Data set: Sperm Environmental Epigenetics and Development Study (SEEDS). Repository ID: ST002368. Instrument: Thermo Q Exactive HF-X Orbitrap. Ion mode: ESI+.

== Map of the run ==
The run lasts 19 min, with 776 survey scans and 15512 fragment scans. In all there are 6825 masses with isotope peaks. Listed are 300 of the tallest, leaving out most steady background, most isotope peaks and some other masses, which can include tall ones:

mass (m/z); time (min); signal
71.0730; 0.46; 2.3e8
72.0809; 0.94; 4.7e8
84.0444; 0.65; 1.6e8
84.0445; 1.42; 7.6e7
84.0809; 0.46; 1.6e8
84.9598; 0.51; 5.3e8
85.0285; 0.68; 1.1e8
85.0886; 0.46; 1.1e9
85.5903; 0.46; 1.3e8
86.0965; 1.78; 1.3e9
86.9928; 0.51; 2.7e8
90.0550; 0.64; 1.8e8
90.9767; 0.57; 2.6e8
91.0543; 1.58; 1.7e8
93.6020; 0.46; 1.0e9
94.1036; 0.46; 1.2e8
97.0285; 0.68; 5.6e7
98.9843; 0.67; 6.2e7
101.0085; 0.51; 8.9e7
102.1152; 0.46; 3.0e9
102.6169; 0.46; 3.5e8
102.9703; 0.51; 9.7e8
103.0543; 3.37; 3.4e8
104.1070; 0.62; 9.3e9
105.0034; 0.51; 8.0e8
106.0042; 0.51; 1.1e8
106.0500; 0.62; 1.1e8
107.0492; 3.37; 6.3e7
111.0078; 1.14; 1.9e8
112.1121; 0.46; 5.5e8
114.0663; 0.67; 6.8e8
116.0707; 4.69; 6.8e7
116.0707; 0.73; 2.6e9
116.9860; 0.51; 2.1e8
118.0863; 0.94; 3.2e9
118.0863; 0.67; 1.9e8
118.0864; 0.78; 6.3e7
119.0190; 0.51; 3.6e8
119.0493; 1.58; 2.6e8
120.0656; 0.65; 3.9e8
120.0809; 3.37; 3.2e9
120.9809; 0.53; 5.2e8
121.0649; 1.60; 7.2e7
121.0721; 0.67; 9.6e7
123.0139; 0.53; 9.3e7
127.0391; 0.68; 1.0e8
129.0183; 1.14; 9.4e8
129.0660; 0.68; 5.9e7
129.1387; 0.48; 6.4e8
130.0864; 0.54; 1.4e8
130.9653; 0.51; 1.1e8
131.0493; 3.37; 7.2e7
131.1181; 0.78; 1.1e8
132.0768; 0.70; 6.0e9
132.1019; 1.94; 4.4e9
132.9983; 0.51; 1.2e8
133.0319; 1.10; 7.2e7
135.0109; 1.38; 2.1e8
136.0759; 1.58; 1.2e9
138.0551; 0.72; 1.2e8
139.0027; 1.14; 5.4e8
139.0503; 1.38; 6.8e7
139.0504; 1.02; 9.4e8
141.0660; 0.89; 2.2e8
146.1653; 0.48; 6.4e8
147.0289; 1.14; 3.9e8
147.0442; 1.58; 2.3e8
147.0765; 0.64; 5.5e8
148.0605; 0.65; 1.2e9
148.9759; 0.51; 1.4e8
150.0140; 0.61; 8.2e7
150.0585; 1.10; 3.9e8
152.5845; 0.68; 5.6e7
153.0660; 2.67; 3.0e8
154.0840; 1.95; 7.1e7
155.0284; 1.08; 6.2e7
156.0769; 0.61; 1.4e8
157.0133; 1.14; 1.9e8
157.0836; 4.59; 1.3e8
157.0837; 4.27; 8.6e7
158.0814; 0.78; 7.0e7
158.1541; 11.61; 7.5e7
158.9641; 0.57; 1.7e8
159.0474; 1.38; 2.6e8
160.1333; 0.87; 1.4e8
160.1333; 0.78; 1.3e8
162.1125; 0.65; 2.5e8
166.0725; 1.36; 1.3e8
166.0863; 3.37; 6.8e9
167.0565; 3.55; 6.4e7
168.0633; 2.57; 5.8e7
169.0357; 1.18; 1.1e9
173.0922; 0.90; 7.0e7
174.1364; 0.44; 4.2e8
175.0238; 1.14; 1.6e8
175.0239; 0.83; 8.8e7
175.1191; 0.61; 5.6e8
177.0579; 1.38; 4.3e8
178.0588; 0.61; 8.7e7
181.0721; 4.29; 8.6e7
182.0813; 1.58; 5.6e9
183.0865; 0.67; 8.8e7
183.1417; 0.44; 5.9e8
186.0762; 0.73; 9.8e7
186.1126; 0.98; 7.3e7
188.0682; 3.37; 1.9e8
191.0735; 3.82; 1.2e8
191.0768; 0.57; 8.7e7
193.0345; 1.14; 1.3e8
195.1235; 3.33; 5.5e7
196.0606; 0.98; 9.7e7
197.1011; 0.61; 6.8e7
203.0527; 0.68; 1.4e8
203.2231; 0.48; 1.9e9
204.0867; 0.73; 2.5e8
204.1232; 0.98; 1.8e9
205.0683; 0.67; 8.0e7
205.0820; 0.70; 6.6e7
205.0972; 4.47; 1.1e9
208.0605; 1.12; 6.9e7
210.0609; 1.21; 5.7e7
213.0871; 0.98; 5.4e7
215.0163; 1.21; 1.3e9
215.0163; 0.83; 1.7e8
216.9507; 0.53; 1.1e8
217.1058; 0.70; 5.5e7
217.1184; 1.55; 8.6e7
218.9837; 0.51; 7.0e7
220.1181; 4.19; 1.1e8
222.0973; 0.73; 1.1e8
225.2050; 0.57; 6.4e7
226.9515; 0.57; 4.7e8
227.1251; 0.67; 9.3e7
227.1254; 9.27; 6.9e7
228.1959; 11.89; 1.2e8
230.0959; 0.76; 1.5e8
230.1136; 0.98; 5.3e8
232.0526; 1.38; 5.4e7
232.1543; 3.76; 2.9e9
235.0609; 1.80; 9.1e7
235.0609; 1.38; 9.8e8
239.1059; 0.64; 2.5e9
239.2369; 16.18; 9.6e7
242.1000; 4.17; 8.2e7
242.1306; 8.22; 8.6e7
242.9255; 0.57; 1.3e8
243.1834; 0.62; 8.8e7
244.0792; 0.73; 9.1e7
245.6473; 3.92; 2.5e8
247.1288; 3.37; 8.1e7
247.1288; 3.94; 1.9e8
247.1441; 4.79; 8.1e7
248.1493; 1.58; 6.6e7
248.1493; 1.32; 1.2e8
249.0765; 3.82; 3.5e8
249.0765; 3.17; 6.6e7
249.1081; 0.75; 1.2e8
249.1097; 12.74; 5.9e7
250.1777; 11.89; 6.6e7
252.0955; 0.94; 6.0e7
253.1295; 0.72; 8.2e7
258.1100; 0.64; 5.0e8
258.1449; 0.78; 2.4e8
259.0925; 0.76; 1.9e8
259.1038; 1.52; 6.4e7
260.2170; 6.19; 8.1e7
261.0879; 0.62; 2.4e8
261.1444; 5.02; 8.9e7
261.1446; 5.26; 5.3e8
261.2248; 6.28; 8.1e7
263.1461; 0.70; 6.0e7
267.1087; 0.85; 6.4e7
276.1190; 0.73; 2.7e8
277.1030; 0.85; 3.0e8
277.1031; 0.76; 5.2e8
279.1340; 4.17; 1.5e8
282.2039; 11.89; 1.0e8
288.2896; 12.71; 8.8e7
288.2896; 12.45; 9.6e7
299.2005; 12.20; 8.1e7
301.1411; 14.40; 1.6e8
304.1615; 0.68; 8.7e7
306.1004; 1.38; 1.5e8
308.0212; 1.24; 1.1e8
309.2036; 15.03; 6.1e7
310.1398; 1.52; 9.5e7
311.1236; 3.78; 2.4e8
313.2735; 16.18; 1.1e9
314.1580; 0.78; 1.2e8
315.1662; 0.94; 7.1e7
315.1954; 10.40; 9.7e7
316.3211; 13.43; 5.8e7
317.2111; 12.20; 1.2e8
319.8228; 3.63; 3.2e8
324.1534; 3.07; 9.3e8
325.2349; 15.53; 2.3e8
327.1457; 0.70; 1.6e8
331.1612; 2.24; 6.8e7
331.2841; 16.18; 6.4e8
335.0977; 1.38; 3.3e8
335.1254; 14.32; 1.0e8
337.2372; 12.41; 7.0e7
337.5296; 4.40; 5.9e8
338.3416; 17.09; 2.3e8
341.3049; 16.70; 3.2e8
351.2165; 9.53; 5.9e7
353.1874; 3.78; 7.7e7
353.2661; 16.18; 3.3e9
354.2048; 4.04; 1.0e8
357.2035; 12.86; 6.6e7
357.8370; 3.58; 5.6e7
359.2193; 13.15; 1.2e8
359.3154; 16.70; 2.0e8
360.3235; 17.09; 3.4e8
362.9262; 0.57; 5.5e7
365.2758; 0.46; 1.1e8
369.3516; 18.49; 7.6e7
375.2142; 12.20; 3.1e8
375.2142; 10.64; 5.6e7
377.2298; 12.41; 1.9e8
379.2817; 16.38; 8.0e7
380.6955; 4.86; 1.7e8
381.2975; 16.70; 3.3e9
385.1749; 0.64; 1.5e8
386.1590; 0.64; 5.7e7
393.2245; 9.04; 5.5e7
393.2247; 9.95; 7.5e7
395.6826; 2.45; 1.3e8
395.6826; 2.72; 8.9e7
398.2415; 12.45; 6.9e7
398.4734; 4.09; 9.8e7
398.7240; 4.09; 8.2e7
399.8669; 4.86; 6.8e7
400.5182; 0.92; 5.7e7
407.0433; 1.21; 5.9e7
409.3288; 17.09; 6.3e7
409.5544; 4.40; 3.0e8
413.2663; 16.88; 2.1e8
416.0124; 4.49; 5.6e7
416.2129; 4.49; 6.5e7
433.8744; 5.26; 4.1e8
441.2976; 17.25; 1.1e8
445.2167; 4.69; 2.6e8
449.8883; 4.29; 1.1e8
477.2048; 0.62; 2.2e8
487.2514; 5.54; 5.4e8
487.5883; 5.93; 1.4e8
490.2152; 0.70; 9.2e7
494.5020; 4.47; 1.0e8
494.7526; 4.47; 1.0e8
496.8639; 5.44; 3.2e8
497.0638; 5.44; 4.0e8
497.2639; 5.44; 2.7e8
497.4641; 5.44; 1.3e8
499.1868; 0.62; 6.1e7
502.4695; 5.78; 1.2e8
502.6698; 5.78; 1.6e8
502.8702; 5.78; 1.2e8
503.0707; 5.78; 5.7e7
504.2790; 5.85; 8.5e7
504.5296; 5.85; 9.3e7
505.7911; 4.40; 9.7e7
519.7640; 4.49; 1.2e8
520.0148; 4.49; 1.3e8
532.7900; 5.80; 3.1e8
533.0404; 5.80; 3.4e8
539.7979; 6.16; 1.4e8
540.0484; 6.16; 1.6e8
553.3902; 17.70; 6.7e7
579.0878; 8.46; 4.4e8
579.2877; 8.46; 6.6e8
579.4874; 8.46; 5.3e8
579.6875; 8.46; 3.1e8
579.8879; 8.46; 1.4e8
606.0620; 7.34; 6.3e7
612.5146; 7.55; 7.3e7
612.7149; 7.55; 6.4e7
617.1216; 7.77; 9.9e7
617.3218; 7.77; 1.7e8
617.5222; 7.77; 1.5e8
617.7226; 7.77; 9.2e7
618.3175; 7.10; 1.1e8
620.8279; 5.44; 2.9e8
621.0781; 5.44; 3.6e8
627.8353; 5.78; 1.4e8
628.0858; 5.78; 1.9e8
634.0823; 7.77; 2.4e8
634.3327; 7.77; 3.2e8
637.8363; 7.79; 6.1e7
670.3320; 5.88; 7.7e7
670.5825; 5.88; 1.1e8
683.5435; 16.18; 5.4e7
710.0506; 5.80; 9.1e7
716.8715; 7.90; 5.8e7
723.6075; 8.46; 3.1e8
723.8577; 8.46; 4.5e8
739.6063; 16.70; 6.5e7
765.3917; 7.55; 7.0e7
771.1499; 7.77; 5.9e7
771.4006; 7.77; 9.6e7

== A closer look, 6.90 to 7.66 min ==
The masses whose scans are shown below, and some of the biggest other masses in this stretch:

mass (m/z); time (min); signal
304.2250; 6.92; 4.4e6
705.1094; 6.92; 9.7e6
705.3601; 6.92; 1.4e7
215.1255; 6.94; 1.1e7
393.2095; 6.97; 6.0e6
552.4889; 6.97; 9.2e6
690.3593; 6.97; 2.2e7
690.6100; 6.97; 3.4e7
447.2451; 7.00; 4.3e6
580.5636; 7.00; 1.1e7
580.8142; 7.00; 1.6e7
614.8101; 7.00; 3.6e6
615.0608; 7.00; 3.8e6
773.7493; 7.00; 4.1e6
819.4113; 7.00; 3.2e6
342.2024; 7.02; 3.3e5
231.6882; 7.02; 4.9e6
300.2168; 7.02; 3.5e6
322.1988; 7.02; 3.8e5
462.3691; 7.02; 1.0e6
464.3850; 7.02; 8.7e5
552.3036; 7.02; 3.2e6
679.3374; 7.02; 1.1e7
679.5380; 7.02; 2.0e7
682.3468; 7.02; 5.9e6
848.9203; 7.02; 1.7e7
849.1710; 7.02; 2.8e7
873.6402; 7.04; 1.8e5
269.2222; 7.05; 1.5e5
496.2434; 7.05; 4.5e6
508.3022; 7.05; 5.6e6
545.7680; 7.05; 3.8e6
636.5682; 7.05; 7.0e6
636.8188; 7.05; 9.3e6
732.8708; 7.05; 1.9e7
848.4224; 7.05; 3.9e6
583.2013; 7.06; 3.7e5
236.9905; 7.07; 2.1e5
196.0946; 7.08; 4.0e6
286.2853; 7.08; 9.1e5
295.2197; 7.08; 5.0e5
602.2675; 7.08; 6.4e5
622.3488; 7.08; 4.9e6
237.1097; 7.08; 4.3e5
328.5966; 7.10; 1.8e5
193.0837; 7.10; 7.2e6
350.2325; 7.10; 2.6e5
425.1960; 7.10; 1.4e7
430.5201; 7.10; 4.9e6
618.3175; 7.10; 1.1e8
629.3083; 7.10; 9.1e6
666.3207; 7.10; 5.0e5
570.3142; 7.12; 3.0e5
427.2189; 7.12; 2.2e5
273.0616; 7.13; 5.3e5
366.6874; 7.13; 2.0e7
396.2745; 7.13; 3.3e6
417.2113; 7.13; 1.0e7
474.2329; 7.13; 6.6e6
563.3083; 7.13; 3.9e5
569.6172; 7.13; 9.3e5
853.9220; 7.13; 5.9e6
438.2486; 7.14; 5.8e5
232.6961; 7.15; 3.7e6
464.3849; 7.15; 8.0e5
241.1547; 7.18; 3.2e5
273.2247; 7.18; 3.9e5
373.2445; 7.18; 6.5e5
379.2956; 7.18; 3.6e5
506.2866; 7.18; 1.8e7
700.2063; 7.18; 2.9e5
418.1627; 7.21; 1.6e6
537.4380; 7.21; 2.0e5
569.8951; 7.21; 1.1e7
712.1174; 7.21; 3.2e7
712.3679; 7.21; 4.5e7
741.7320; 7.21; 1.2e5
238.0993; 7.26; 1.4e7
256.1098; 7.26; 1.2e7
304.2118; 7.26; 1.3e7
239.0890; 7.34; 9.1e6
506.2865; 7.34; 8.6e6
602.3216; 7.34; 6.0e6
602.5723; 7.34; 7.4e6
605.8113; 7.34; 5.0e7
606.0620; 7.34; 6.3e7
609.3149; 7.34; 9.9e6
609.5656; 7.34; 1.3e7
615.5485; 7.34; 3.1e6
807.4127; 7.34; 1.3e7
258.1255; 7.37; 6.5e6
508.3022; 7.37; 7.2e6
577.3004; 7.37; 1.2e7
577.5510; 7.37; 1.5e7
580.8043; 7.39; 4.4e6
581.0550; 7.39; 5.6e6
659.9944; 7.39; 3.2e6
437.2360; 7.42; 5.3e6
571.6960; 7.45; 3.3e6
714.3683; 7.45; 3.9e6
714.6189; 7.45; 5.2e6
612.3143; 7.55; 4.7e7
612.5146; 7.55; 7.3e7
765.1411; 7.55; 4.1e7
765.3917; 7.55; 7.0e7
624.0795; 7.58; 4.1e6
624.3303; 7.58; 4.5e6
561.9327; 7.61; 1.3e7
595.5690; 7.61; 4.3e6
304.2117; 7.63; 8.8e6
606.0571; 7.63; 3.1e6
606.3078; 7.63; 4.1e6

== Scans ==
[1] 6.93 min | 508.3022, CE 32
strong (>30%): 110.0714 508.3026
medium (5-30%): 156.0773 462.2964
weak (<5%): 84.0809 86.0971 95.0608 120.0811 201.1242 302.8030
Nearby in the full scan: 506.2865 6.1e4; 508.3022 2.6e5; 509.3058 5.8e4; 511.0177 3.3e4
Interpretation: Tentative composition C26H42N3O7+. (p = 0.75).
Peak formulas, by exact mass: 84.0809: C5H10N+; 86.0971: C5H12N+; 95.0608: C5H7N2+; 110.0714: C5H8N3+; 120.0811: C8H10N+; 156.0773: C6H10N3O2+; 201.1242: C9H17N2O3+; 462.2964: C25H40N3O5+; 508.3026: C26H42N3O7+ precursor

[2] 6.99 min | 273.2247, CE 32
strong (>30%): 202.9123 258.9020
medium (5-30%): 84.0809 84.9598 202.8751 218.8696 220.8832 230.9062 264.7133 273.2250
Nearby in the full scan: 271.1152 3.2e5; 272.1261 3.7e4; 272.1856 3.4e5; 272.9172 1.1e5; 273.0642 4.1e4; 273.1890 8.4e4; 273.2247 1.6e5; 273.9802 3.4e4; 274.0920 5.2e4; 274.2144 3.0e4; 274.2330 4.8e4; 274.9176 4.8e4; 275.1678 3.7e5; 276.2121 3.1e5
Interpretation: Not annotated. The spectrum may be mixed.

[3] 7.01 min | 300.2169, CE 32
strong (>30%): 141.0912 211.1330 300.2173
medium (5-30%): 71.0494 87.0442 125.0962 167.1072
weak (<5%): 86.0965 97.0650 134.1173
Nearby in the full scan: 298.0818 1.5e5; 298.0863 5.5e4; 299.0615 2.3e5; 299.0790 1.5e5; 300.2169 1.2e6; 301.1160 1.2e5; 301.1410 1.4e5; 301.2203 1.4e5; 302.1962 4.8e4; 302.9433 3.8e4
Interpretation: The ion is C16H30NO4+. (p = 0.94).
Peak formulas, by exact mass: 71.0494: C4H7O+; 86.0965: C5H12N+; 87.0442: C4H7O2+; 125.0962: C8H13O+; 141.0912: C8H13O2+; 167.1072: C10H15O2+; 211.1330: C12H19O3+; 300.2173: C16H30NO4+ precursor

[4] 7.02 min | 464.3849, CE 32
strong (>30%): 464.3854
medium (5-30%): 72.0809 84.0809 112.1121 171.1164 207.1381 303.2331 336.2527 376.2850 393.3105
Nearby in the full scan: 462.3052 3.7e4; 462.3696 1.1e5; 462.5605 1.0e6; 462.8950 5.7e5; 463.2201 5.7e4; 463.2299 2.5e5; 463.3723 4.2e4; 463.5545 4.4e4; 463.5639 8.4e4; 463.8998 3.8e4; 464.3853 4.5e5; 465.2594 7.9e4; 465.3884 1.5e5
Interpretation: Tentative composition C27H50N3O3+. This scan alone may not settle the call. (p = 0.73).
Peak formulas, by exact mass: 72.0809: C4H10N+; 84.0809: C5H10N+; 112.1121: C7H14N+; 171.1164: C13H15+; 207.1381: C13H19O2+; 303.2331: C20H31O2+; 336.2527: C20H34NO3+; 376.2850: C23H38NO3+; 393.3105: C23H41N2O3+; 464.3854: C27H50N3O3+ precursor

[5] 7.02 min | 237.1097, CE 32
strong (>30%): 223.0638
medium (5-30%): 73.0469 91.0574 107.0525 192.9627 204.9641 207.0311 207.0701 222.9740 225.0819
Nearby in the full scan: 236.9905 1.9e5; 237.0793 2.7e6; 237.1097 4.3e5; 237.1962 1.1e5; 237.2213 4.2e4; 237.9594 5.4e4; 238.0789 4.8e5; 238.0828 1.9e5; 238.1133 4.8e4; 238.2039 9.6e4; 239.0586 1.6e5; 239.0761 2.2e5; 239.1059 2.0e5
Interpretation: Likely siloxane background ion. (p = 0.95) The spectrum may be mixed.

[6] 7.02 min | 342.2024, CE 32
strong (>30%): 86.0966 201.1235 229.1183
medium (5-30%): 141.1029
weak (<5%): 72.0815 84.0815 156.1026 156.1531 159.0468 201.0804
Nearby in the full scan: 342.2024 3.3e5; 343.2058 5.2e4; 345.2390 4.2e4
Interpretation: The ion is C16H28N3O5+. (p = 0.93).
Peak formulas, by exact mass: 72.0815: C4H10N+; 86.0966: C5H12N+; 141.1029: C7H13N2O+; 156.1026: C8H14NO2+; 201.1235: C9H17N2O3+; 229.1183: C10H17N2O4+

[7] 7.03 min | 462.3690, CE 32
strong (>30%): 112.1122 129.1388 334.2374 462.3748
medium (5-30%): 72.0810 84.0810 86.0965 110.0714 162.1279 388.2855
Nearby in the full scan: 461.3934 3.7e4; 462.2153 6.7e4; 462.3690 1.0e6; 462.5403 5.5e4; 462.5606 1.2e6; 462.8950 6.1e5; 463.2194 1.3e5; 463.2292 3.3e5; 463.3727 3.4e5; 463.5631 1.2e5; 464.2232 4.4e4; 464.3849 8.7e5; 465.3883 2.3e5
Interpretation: Ranked ion formulas (unconfirmed): C27H48N3O3+, score 0.85. The first would be C27H47N3O3 as [M+H]+. Under C27H48N3O3+: assigned ions: 388.2855 C24H38NO3+, 334.2374 C20H32NO3+, 162.1279 C11H16N+, 129.1388 C7H17N2+, 112.1122 C7H14N+, 110.0714 C5H8N3+, 86.0965 C5H12N+, 84.0810 C5H10N+, 72.0810 C4H10N+. The spectrum may be mixed.

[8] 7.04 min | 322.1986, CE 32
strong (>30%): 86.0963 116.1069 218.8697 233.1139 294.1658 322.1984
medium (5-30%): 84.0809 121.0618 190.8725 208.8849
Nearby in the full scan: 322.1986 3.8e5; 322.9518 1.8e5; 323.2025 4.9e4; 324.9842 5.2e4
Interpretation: The ion is C16H29NNaO4+. This ion alone may not settle the call.

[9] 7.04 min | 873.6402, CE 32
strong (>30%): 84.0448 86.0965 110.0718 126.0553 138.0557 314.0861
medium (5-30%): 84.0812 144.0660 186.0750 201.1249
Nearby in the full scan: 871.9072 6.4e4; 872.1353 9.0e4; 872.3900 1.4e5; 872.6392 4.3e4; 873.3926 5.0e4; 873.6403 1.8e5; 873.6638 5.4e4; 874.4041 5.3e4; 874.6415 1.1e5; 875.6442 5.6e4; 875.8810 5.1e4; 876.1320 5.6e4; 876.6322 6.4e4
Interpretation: Low-mass fragments fit 144.0660 C6H10NO3+, 126.0553 C6H8NO2+, 110.0718 C5H8N3+, 86.0965 C5H12N+, 84.0812 C5H10N+, 84.0448 C4H6NO+. Often a marker: 110.0718 (histidine immonium), 86.0965 (leucine or isoleucine immonium), 84.0812 (lysine or pipecolate immonium); isomers are possible.

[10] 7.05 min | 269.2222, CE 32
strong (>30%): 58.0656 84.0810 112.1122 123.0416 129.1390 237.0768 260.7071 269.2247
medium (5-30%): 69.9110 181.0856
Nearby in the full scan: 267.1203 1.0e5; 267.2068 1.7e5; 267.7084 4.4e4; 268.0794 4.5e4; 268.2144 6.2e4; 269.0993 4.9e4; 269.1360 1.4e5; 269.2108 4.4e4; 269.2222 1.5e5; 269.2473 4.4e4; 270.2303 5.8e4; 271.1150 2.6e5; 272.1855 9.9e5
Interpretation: Low-mass fragments fit 129.1390 C7H17N2+, 112.1122 C7H14N+, 84.0810 C5H10N+, 58.0656 C3H8N+. Often a marker: 84.0810 (lysine or pipecolate immonium); isomers are possible. Ranked ion formulas (unconfirmed): C15H29N2O2+, score 0.37. The spectrum may be mixed.

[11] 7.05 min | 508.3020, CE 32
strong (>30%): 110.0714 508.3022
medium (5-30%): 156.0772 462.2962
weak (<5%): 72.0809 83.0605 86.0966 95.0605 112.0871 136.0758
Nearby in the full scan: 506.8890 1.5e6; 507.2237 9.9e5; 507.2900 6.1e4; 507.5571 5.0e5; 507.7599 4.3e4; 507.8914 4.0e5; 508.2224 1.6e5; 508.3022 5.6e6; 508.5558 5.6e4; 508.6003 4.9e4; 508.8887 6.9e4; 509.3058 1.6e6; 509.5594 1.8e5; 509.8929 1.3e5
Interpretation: Tentative composition C26H42N3O7+. (p = 0.75).
Peak formulas, by exact mass: 72.0809: C4H10N+; 83.0605: C4H7N2+; 86.0966: C5H12N+; 95.0605: C5H7N2+; 110.0714: C5H8N3+; 112.0871: C5H10N3+; 136.0758: C8H10NO+; 156.0772: C6H10N3O2+; 462.2962: C25H40N3O5+; 508.3022: C26H42N3O7+ precursor

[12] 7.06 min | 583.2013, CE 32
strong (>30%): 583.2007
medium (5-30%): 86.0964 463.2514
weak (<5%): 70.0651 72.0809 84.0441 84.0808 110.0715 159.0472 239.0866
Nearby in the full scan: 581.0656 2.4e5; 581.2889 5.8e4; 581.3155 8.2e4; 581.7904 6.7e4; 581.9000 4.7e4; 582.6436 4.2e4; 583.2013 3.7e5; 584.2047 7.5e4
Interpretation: Low-mass fragments fit 110.0715 C5H8N3+, 86.0964 C5H12N+, 84.0808 C5H10N+, 84.0441 C4H6NO+, 72.0809 C4H10N+, 70.0651 C4H8N+. Often a marker: 110.0715 (histidine immonium), 86.0964 (leucine or isoleucine immonium), 84.0441 (glutamate or glutamine fragment); isomers are possible.

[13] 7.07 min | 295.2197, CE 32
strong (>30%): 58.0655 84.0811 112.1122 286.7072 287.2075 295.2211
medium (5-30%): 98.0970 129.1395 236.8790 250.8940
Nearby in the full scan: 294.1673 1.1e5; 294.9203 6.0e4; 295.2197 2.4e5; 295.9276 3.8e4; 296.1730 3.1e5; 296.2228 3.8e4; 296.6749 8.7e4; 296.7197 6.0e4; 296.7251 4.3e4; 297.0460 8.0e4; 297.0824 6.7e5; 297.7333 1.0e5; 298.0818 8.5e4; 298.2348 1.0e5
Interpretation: Low-mass fragments fit 112.1122 C7H14N+, 98.0970 C6H12N+, 84.0811 C5H10N+, 58.0655 C3H8N+. Often a marker: 84.0811 (lysine or pipecolate immonium); isomers are possible.

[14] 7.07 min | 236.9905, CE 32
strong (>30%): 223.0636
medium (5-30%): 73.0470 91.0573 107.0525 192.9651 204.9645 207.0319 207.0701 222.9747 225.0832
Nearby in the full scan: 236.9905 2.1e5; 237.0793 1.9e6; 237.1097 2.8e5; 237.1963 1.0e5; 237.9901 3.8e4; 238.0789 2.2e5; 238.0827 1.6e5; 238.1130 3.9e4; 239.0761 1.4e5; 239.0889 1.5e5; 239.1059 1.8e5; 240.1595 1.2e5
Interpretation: Likely siloxane background ion. (p = 0.95) The spectrum may be mixed.

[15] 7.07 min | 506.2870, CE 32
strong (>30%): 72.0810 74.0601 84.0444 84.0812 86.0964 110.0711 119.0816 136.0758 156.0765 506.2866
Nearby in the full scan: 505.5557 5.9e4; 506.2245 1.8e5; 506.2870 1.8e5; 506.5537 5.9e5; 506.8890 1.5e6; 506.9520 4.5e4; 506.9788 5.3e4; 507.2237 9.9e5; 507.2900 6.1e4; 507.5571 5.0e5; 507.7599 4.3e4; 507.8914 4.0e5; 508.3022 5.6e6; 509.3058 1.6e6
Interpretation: Likely formula C26H39N3O7 ([M+H]+, ion C26H40N3O7+). This scan alone may not settle the call. (p = 0.80) The spectrum may be mixed.
Peak formulas, by exact mass: 72.0810: C4H10N+; 74.0601: C3H8NO+; 84.0444: C4H6NO+; 84.0812: C5H10N+; 86.0964: C5H12N+; 110.0711: C5H8N3+; 119.0816: C4H11N2O2+; 136.0758: C8H10NO+; 156.0765: C6H10N3O2+; 506.2866: C26H40N3O7+ precursor

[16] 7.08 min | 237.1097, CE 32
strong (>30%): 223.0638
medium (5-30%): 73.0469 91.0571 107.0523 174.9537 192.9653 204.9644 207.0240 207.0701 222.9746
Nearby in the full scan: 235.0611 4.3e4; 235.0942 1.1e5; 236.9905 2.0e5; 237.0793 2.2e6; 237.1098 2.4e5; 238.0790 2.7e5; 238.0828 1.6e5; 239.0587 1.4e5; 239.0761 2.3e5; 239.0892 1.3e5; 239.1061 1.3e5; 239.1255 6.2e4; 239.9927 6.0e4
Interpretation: Likely siloxane background ion. (p = 0.95) The spectrum may be mixed.

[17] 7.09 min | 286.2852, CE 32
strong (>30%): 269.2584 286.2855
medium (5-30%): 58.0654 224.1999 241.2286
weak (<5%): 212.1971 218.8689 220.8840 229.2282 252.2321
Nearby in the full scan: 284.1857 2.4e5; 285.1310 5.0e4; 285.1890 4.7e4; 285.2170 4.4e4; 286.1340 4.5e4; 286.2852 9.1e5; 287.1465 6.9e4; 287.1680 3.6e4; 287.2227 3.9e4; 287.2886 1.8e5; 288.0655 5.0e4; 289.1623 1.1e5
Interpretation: Precursor loses NH3 to 269.2584, C2H7N to 241.2286. Ranked ion formulas (unconfirmed): C16H36N3O+, score 0.93. The first would be C16H35N3O as [M+H]+. Under C16H36N3O+: assigned product ions: 269.2584 C16H33N2O+, 241.2286 C14H29N2O+, 229.2282 C13H29N2O+, 58.0654 C3H8N+.

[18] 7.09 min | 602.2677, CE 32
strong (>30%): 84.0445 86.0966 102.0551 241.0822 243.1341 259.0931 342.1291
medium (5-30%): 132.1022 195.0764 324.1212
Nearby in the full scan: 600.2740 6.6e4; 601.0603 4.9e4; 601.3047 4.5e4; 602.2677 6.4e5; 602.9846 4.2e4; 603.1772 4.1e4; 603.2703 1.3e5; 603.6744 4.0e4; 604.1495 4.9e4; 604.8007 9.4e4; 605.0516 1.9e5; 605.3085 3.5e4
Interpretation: Low-mass fragments fit 132.1022 C6H14NO2+, 102.0551 C4H8NO2+, 86.0966 C5H12N+, 84.0445 C4H6NO+. Often a marker: 86.0966 (leucine or isoleucine immonium), 84.0445 (glutamate or glutamine fragment); isomers are possible.

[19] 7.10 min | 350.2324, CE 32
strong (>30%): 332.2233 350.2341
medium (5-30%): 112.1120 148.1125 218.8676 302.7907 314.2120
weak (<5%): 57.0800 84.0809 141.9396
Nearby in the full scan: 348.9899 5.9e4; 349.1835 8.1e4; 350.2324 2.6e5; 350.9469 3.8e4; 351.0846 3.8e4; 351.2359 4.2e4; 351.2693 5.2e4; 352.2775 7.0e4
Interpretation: The ion is C20H32NO4+. (p = 0.97).
Peak formulas, by exact mass: 84.0809: C5H10N+; 112.1120: C7H14N+; 148.1125: C10H14N+; 314.2120: C20H28NO2+; 332.2233: C20H30NO3+; 350.2341: C20H32NO4+ precursor

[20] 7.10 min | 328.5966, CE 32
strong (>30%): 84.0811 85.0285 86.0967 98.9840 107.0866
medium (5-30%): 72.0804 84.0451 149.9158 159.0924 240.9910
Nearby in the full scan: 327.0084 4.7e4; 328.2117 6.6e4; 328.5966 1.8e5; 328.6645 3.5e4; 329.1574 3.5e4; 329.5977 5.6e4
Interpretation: Low-mass fragments fit 86.0967 C5H12N+, 85.0285 C4H5O2+, 84.0811 C5H10N+, 72.0804 C4H10N+. Often a marker: 86.0967 (leucine or isoleucine immonium), 84.0811 (lysine or pipecolate immonium); isomers are possible.

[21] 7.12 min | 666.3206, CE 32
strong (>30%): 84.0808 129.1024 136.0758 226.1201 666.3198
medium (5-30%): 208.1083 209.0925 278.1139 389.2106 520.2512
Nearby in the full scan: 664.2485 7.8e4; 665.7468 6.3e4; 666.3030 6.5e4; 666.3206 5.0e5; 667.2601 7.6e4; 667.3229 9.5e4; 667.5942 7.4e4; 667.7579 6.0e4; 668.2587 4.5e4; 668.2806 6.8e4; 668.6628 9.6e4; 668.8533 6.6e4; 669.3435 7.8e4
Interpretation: Low-mass fragments fit 136.0758 C8H10NO+, 129.1024 C6H13N2O+, 84.0808 C5H10N+. Often a marker: 136.0758 (tyrosine immonium), 84.0808 (lysine or pipecolate immonium); isomers are possible.

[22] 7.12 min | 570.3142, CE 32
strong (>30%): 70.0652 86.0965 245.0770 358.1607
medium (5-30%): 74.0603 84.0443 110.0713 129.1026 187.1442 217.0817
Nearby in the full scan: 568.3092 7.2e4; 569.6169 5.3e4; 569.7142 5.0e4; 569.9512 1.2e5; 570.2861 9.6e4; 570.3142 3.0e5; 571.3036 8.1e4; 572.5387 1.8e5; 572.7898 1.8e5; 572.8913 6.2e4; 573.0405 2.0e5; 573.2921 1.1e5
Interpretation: Low-mass fragments fit 129.1026 C6H13N2O+, 110.0713 C5H8N3+, 86.0965 C5H12N+, 84.0443 C4H6NO+, 74.0603 C3H8NO+, 70.0652 C4H8N+. Often a marker: 110.0713 (histidine immonium), 86.0965 (leucine or isoleucine immonium), 70.0652 (proline immonium); isomers are possible. The spectrum may be mixed.

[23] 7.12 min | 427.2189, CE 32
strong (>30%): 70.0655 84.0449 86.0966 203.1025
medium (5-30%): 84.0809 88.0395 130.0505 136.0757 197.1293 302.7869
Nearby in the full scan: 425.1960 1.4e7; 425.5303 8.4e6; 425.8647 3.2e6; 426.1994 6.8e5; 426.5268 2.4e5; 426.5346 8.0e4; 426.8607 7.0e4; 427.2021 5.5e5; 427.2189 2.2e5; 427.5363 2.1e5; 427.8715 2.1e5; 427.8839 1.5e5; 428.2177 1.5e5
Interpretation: Likely formula C19H30N4O7 ([M+H]+, ion C19H31N4O7+). (p = 0.91). Likely class: Polypeptides.
Possible structures for C19H30N4O7 [M+H]+ (probability): CCC(C)C(NC(=O)C1CCC(=O)N1)C(=O)N1CCCC1C(=O)NC(CO)C(=O)O (in silico) 7%; CC(C)CC(NC(=O)C1CCC(=O)N1)C(=O)N1CCCC1C(=O)NC(CO)C(=O)O (in silico) 5%; not listed 88%
Peak formulas, by exact mass: 70.0655: C4H8N+; 84.0449: C4H6NO+; 84.0809: C5H10N+; 86.0966: C5H12N+; 88.0395: C3H6NO2+; 130.0505: C5H8NO3+; 136.0757: C8H10NO+; 197.1293: C10H17N2O2+; 203.1025: C8H15N2O4+

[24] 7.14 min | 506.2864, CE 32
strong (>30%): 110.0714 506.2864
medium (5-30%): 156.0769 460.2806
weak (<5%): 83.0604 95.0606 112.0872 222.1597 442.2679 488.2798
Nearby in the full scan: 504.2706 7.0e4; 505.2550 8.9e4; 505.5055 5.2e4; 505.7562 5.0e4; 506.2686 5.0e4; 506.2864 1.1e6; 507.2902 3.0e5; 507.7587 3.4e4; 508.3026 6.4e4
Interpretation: Likely formula C26H39N3O7 ([M+H]+, ion C26H40N3O7+). (p = 0.86).
Peak formulas, by exact mass: 83.0604: C4H7N2+; 95.0606: C5H7N2+; 110.0714: C5H8N3+; 112.0872: C5H10N3+; 156.0769: C6H10N3O2+; 222.1597: C12H20N3O+; 460.2806: C25H38N3O5+; 506.2864: C26H40N3O7+ precursor

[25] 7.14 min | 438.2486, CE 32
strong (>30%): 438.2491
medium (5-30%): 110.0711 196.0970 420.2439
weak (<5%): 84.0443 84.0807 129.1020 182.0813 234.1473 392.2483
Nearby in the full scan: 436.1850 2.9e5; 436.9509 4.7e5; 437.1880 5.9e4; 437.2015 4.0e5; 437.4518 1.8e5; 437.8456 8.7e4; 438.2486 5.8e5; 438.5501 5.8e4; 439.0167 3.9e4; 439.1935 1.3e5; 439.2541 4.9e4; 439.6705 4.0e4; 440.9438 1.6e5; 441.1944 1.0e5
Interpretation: The ion is C23H36NO7+. This scan alone may not settle the call. (p = 0.96).
Peak formulas, by exact mass: 84.0443: C4H6NO+; 84.0807: C5H10N+; 182.0813: C9H12NO3+; 196.0970: C10H14NO3+; 438.2491: C23H36NO7+ precursor

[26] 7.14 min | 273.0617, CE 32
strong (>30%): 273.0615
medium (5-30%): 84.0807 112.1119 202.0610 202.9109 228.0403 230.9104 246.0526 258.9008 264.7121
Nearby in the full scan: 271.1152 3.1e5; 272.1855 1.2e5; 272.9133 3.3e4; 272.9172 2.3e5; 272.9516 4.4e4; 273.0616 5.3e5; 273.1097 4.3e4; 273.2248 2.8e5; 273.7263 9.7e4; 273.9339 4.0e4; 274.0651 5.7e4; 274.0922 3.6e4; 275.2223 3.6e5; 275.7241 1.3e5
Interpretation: Precursor loses CH3NO to 228.0403. Low-mass fragments fit 84.0807 C5H10N+. Often a marker: 84.0807 (lysine or pipecolate immonium); isomers are possible. The spectrum may be mixed.

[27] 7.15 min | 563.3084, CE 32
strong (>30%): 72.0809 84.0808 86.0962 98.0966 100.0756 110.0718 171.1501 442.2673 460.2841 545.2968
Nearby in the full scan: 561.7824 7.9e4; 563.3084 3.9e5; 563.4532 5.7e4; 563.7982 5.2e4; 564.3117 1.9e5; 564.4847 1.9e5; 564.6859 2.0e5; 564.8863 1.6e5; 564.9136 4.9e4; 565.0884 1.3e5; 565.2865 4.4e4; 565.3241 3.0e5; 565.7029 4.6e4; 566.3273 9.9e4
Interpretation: Low-mass fragments fit 110.0718 C5H8N3+, 100.0756 C5H10NO+, 98.0966 C6H12N+, 86.0962 C5H12N+, 84.0808 C5H10N+, 72.0809 C4H10N+. Often a marker: 110.0718 (histidine immonium), 86.0962 (leucine or isoleucine immonium), 84.0808 (lysine or pipecolate immonium); isomers are possible.

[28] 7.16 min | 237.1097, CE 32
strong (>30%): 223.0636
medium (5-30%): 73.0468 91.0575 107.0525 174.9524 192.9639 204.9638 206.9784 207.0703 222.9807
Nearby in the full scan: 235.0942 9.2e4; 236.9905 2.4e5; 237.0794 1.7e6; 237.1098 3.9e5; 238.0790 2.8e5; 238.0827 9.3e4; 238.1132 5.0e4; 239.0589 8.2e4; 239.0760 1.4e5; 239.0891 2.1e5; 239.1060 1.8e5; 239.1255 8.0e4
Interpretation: Likely siloxane background ion. (p = 0.95) The spectrum may be mixed.

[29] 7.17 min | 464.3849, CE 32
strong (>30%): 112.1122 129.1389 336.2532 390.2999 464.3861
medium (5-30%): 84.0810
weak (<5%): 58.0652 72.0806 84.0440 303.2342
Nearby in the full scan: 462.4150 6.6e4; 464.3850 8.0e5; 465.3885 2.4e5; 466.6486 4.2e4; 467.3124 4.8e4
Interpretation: Tentative composition C27H50N3O3+. (p = 0.74).
Peak formulas, by exact mass: 58.0652: C3H8N+; 72.0806: C4H10N+; 84.0440: C4H6NO+; 84.0810: C5H10N+; 112.1122: C7H14N+; 129.1389: C7H17N2+; 336.2532: C20H34NO3+; 390.2999: C24H40NO3+; 464.3861: C27H50N3O3+ precursor

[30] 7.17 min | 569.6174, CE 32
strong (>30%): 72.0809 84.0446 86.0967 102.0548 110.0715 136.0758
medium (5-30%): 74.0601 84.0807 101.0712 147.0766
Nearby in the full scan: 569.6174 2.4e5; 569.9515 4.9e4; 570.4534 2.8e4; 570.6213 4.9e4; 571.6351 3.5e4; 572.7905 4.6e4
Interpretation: Low-mass fragments fit 147.0766 C5H11N2O3+, 136.0758 C8H10NO+, 110.0715 C5H8N3+, 102.0548 C4H8NO2+, 101.0712 C4H9N2O+, 86.0967 C5H12N+, 84.0807 C5H10N+, 84.0446 C4H6NO+, 74.0601 C3H8NO+, 72.0809 C4H10N+. Often a marker: 136.0758 (tyrosine immonium), 110.0715 (histidine immonium), 86.0967 (leucine or isoleucine immonium); isomers are possible.

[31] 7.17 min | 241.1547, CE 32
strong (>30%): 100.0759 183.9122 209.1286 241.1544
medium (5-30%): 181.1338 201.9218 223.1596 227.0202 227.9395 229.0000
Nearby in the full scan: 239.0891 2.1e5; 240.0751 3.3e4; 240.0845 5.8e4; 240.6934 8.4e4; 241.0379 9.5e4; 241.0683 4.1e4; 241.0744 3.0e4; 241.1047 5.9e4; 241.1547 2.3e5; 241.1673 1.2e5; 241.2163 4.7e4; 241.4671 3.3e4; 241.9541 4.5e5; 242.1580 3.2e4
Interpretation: Tentative composition C12H21N2O3+. (p = 0.59) The spectrum may be mixed.
Possible structures for C12H20N2O3 [M+H]+ (probability): Gallaecimonamide B, COC12CCCN1C(=O)C(CC(C)C)NC2=O 25%; Methylcordysinin A, COC1CCC2C(=O)NC(CC(C)C)C(=O)N12 16%; not listed 59%
Peak formulas, by exact mass: 100.0759: C5H10NO+; 181.1338: C10H17N2O+; 209.1286: C11H17N2O2+; 241.1544: C12H21N2O3+ precursor

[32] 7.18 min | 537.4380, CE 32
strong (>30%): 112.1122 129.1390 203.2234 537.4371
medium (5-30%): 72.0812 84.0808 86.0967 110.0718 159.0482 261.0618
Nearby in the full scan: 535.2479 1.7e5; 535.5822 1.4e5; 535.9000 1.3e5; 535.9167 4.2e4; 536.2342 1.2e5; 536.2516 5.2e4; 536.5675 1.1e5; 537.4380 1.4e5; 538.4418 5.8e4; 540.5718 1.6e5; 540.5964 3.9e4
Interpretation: Low-mass fragments fit 129.1390 C7H17N2+, 112.1122 C7H14N+, 110.0718 C5H8N3+, 86.0967 C5H12N+, 84.0808 C5H10N+, 72.0812 C4H10N+. Often a marker: 84.0808 (lysine or pipecolate immonium); isomers are possible. Ranked ion formulas (unconfirmed): C30H57N4O4+, score 0.24.

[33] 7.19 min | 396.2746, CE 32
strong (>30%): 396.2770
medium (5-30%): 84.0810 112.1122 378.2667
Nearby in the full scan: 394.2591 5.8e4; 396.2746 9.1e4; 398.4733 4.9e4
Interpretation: Tentative composition C22H38NO5+. (p = 0.81).
Possible structures for C22H37NO5 [M+H]+ (probability): CC1OC(=O)C2CC3(O)CCCCC3C(C(O)C(O)C3CCCC(C)N3C)C12 (in silico) 7%; Prostaglandin H2-ethanolamine, CCCCCC(O)C=CC1C2CC(OO2)C1CC=CCCCC(=O)NCCO 3%; not listed 90%
Peak formulas, by exact mass: 84.0810: C5H10N+; 112.1122: C7H14N+; 396.2770: C22H38NO5+ precursor

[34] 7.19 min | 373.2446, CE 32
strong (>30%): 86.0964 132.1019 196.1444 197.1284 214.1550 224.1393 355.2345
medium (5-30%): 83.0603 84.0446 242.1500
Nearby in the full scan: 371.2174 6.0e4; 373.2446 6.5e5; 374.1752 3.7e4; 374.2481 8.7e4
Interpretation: Likely formula C17H32N4O5 ([M+H]+, ion C17H33N4O5+). (p = 0.98).
Possible structures for C17H32N4O5 [M+H]+ (probability): Gln-Ile-Leu, CCC(C)C(NC(=O)C(N)CCC(N)=O)C(=O)NC(CC(C)C)C(=O)O 8%; Gln-Leu-Ile, CCC(C)C(NC(=O)C(CC(C)C)NC(=O)C(N)CCC(N)=O)C(=O)O 5%; Gln-Leu-Leu, CC(C)CC(NC(=O)C(CC(C)C)NC(=O)C(N)CCC(N)=O)C(=O)O 5%; not listed 82%
Peak formulas, by exact mass: 83.0603: C4H7N2+; 84.0446: C4H6NO+; 86.0964: C5H12N+; 132.1019: C6H14NO2+; 196.1444: C10H18N3O+; 197.1284: C10H17N2O2+; 214.1550: C10H20N3O2+; 224.1393: C11H18N3O2+; 242.1500: C11H20N3O3+; 355.2345: C17H31N4O4+

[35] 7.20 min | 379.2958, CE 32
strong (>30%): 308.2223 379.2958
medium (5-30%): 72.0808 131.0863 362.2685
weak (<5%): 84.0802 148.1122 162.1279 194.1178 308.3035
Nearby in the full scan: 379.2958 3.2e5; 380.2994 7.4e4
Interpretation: Tentative composition C22H39N2O3+. (p = 0.78).
Peak formulas, by exact mass: 72.0808: C4H10N+; 84.0802: C5H10N+; 131.0863: C10H11+; 148.1122: C10H14N+; 162.1279: C11H16N+; 194.1178: C11H16NO2+; 308.2223: C18H30NO3+; 362.2685: C22H36NO3+; 379.2958: C22H39N2O3+ precursor

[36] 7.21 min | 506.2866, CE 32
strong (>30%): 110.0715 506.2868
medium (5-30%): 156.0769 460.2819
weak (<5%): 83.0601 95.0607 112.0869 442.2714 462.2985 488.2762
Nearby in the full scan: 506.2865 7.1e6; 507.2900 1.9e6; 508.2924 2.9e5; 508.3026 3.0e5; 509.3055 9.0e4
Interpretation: Likely formula C26H39N3O7 ([M+H]+, ion C26H40N3O7+). (p = 0.86).
Peak formulas, by exact mass: 83.0601: C4H7N2+; 95.0607: C5H7N2+; 110.0715: C5H8N3+; 112.0869: C5H10N3+; 156.0769: C6H10N3O2+; 442.2714: C25H36N3O4+; 460.2819: C25H38N3O5+; 488.2762: C26H38N3O6+; 506.2868: C26H40N3O7+ precursor

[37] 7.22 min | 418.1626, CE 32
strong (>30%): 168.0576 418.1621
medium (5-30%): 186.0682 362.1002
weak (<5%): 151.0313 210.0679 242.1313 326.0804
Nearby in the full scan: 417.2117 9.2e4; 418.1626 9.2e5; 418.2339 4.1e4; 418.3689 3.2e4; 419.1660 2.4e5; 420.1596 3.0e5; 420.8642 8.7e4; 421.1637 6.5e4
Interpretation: Likely CC(NC(C)(C)C)C(OC1OC(C(=O)O)C(O)C(O)C1O)c1cccc(Cl)c1 or a close isomer (C19H28ClNO7, [M+H]+). (p = 0.74). Likely class: Organooxygen compounds.
Peak formulas, by exact mass: 168.0576: C9H11ClN+; 186.0682: C9H13ClNO+; 210.0679: C11H13ClNO+; 242.1313: C13H21ClNO+; 362.1002: C15H21ClNO7+; 418.1621: C19H29ClNO7+ precursor

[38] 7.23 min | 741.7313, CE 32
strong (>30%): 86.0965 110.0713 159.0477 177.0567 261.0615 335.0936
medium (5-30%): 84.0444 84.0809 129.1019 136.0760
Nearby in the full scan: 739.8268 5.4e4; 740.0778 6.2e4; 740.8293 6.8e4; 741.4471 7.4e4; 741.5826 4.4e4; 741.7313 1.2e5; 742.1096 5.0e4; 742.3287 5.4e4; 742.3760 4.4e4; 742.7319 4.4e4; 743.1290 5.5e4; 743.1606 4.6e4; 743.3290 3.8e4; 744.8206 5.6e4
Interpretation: Low-mass fragments fit 136.0760 C8H10NO+, 129.1019 C6H13N2O+, 110.0713 C5H8N3+, 86.0965 C5H12N+, 84.0809 C5H10N+, 84.0444 C4H6NO+. Often a marker: 136.0760 (tyrosine immonium), 110.0713 (histidine immonium), 86.0965 (leucine or isoleucine immonium); isomers are possible. The spectrum may be mixed.

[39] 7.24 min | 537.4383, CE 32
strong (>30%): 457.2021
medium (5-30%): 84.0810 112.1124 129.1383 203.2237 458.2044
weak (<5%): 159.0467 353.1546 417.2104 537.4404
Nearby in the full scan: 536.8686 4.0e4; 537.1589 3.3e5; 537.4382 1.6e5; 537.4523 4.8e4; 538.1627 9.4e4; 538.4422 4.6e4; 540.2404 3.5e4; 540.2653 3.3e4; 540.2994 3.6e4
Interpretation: Low-mass fragments fit 129.1383 C7H17N2+, 112.1124 C7H14N+, 84.0810 C5H10N+. The spectrum may be mixed.

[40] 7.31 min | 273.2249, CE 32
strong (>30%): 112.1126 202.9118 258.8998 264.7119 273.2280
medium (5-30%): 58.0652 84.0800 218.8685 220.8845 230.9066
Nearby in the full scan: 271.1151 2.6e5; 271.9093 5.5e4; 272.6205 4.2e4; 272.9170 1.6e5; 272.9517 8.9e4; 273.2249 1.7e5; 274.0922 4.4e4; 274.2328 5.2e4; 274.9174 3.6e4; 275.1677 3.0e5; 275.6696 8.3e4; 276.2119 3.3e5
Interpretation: Low-mass fragments fit 58.0652 C3H8N+. The spectrum may be mixed.

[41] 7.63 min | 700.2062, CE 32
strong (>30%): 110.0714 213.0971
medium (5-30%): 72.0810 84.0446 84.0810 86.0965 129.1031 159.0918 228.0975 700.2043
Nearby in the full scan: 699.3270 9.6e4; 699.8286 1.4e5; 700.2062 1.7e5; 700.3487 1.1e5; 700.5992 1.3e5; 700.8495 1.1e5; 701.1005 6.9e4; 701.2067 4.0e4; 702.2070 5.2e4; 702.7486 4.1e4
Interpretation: Ranked ion formulas (unconfirmed): C29H33F3N5O12+, score 0.99. The first would be C29H32F3N5O12 as [M+H]+. Under C29H33F3N5O12+: fragments: 228.0975 C9H14N3O4+, 213.0971 C7H17O7+, 159.0918 C10H11N2+, 129.1031 C6H13N2O+, 110.0714 C5H8N3+, 86.0965 C5H12N+, 84.0810 C5H10N+, 84.0446 C4H6NO+, 72.0810 C4H10N+. The spectrum may be mixed.

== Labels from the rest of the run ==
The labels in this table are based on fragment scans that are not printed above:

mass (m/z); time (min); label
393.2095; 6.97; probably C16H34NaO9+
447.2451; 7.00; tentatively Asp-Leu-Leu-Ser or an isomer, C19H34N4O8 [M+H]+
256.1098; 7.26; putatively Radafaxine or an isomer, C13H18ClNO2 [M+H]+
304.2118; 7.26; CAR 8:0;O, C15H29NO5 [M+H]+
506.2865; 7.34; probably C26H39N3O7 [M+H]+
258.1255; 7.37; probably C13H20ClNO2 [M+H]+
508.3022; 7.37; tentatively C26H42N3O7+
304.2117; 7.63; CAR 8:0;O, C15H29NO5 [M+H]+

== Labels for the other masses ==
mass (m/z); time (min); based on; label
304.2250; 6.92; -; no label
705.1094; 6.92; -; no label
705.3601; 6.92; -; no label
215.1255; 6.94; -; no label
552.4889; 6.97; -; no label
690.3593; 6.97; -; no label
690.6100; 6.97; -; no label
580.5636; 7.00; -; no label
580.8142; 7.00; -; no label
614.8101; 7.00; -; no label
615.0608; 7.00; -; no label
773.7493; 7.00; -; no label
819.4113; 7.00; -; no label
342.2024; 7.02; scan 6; C16H28N3O5+
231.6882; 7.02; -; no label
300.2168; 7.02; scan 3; C16H30NO4+
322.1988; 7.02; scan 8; probably C16H29NNaO4+
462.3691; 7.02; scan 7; no label
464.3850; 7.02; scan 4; tentatively C27H50N3O3+
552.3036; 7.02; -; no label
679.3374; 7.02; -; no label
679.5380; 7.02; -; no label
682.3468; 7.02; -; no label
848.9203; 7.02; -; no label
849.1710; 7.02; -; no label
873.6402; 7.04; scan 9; no label
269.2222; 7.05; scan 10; no label
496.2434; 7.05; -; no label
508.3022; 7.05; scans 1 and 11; tentatively C26H42N3O7+
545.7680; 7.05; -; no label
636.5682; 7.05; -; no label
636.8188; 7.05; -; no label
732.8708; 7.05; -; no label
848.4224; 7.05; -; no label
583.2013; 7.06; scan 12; no label
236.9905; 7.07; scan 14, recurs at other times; probably a siloxane background ion (perhaps background, or a peak's tail)
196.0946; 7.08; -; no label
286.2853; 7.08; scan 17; no label
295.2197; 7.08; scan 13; no label
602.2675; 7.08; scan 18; no label
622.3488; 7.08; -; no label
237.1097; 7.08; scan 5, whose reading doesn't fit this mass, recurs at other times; no label (perhaps background, or a peak's tail)
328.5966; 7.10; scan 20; no label
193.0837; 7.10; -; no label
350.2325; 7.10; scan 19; C20H32NO4+
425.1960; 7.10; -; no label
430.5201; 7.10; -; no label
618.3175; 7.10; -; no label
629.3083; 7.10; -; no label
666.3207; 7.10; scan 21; no label
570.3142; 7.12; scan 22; no label
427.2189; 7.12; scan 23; probably C19H30N4O7 [M+H]+
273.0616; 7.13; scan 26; no label
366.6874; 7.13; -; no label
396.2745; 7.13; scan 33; tentatively C22H38NO5+
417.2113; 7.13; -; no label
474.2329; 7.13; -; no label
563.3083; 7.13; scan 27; no label
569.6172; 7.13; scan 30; no label
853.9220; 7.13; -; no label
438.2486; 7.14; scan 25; probably C23H36NO7+
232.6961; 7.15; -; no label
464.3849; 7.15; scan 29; tentatively C27H50N3O3+
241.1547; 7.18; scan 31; tentatively C12H21N2O3+ (the spectrum may be mixed)
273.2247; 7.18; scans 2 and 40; no label
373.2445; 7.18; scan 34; probably C17H32N4O5 [M+H]+
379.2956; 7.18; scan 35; tentatively C22H39N2O3+
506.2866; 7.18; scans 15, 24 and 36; probably C26H39N3O7 [M+H]+ (the spectrum may be mixed)
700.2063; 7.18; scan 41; no label
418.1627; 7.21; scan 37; likely CC(NC(C)(C)C)C(OC1OC(C(=O)O)C(O)C(O)C1O)c1cccc(Cl)c1 or an isomer, C19H28ClNO7 [M+H]+
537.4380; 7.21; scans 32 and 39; no label
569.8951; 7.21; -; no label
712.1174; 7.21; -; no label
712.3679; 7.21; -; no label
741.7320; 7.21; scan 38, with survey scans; probably an isotope peak of 741.2307
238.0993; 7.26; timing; probably [M+H-H2O]+ of the molecule that gives 256.1098 (putatively Radafaxine or an isomer)
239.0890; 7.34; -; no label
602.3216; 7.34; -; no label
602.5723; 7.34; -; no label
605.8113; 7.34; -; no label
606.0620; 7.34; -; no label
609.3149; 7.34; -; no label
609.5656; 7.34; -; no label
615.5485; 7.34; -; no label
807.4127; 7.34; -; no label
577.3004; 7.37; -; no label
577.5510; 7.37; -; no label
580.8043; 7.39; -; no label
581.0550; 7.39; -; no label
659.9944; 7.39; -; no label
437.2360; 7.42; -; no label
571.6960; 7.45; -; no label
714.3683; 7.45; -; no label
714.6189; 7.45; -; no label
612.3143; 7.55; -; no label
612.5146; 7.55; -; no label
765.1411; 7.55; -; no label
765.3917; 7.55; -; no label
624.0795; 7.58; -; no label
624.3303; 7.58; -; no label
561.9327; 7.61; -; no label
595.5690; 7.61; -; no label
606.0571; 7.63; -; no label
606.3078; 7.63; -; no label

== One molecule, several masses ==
- At 7.26 min, 2 masses probably come from one molecule, putatively Radafaxine or an isomer (C13H18ClNO2): 256.1098 [M+H]+ and 238.0993 [M+H-H2O]+.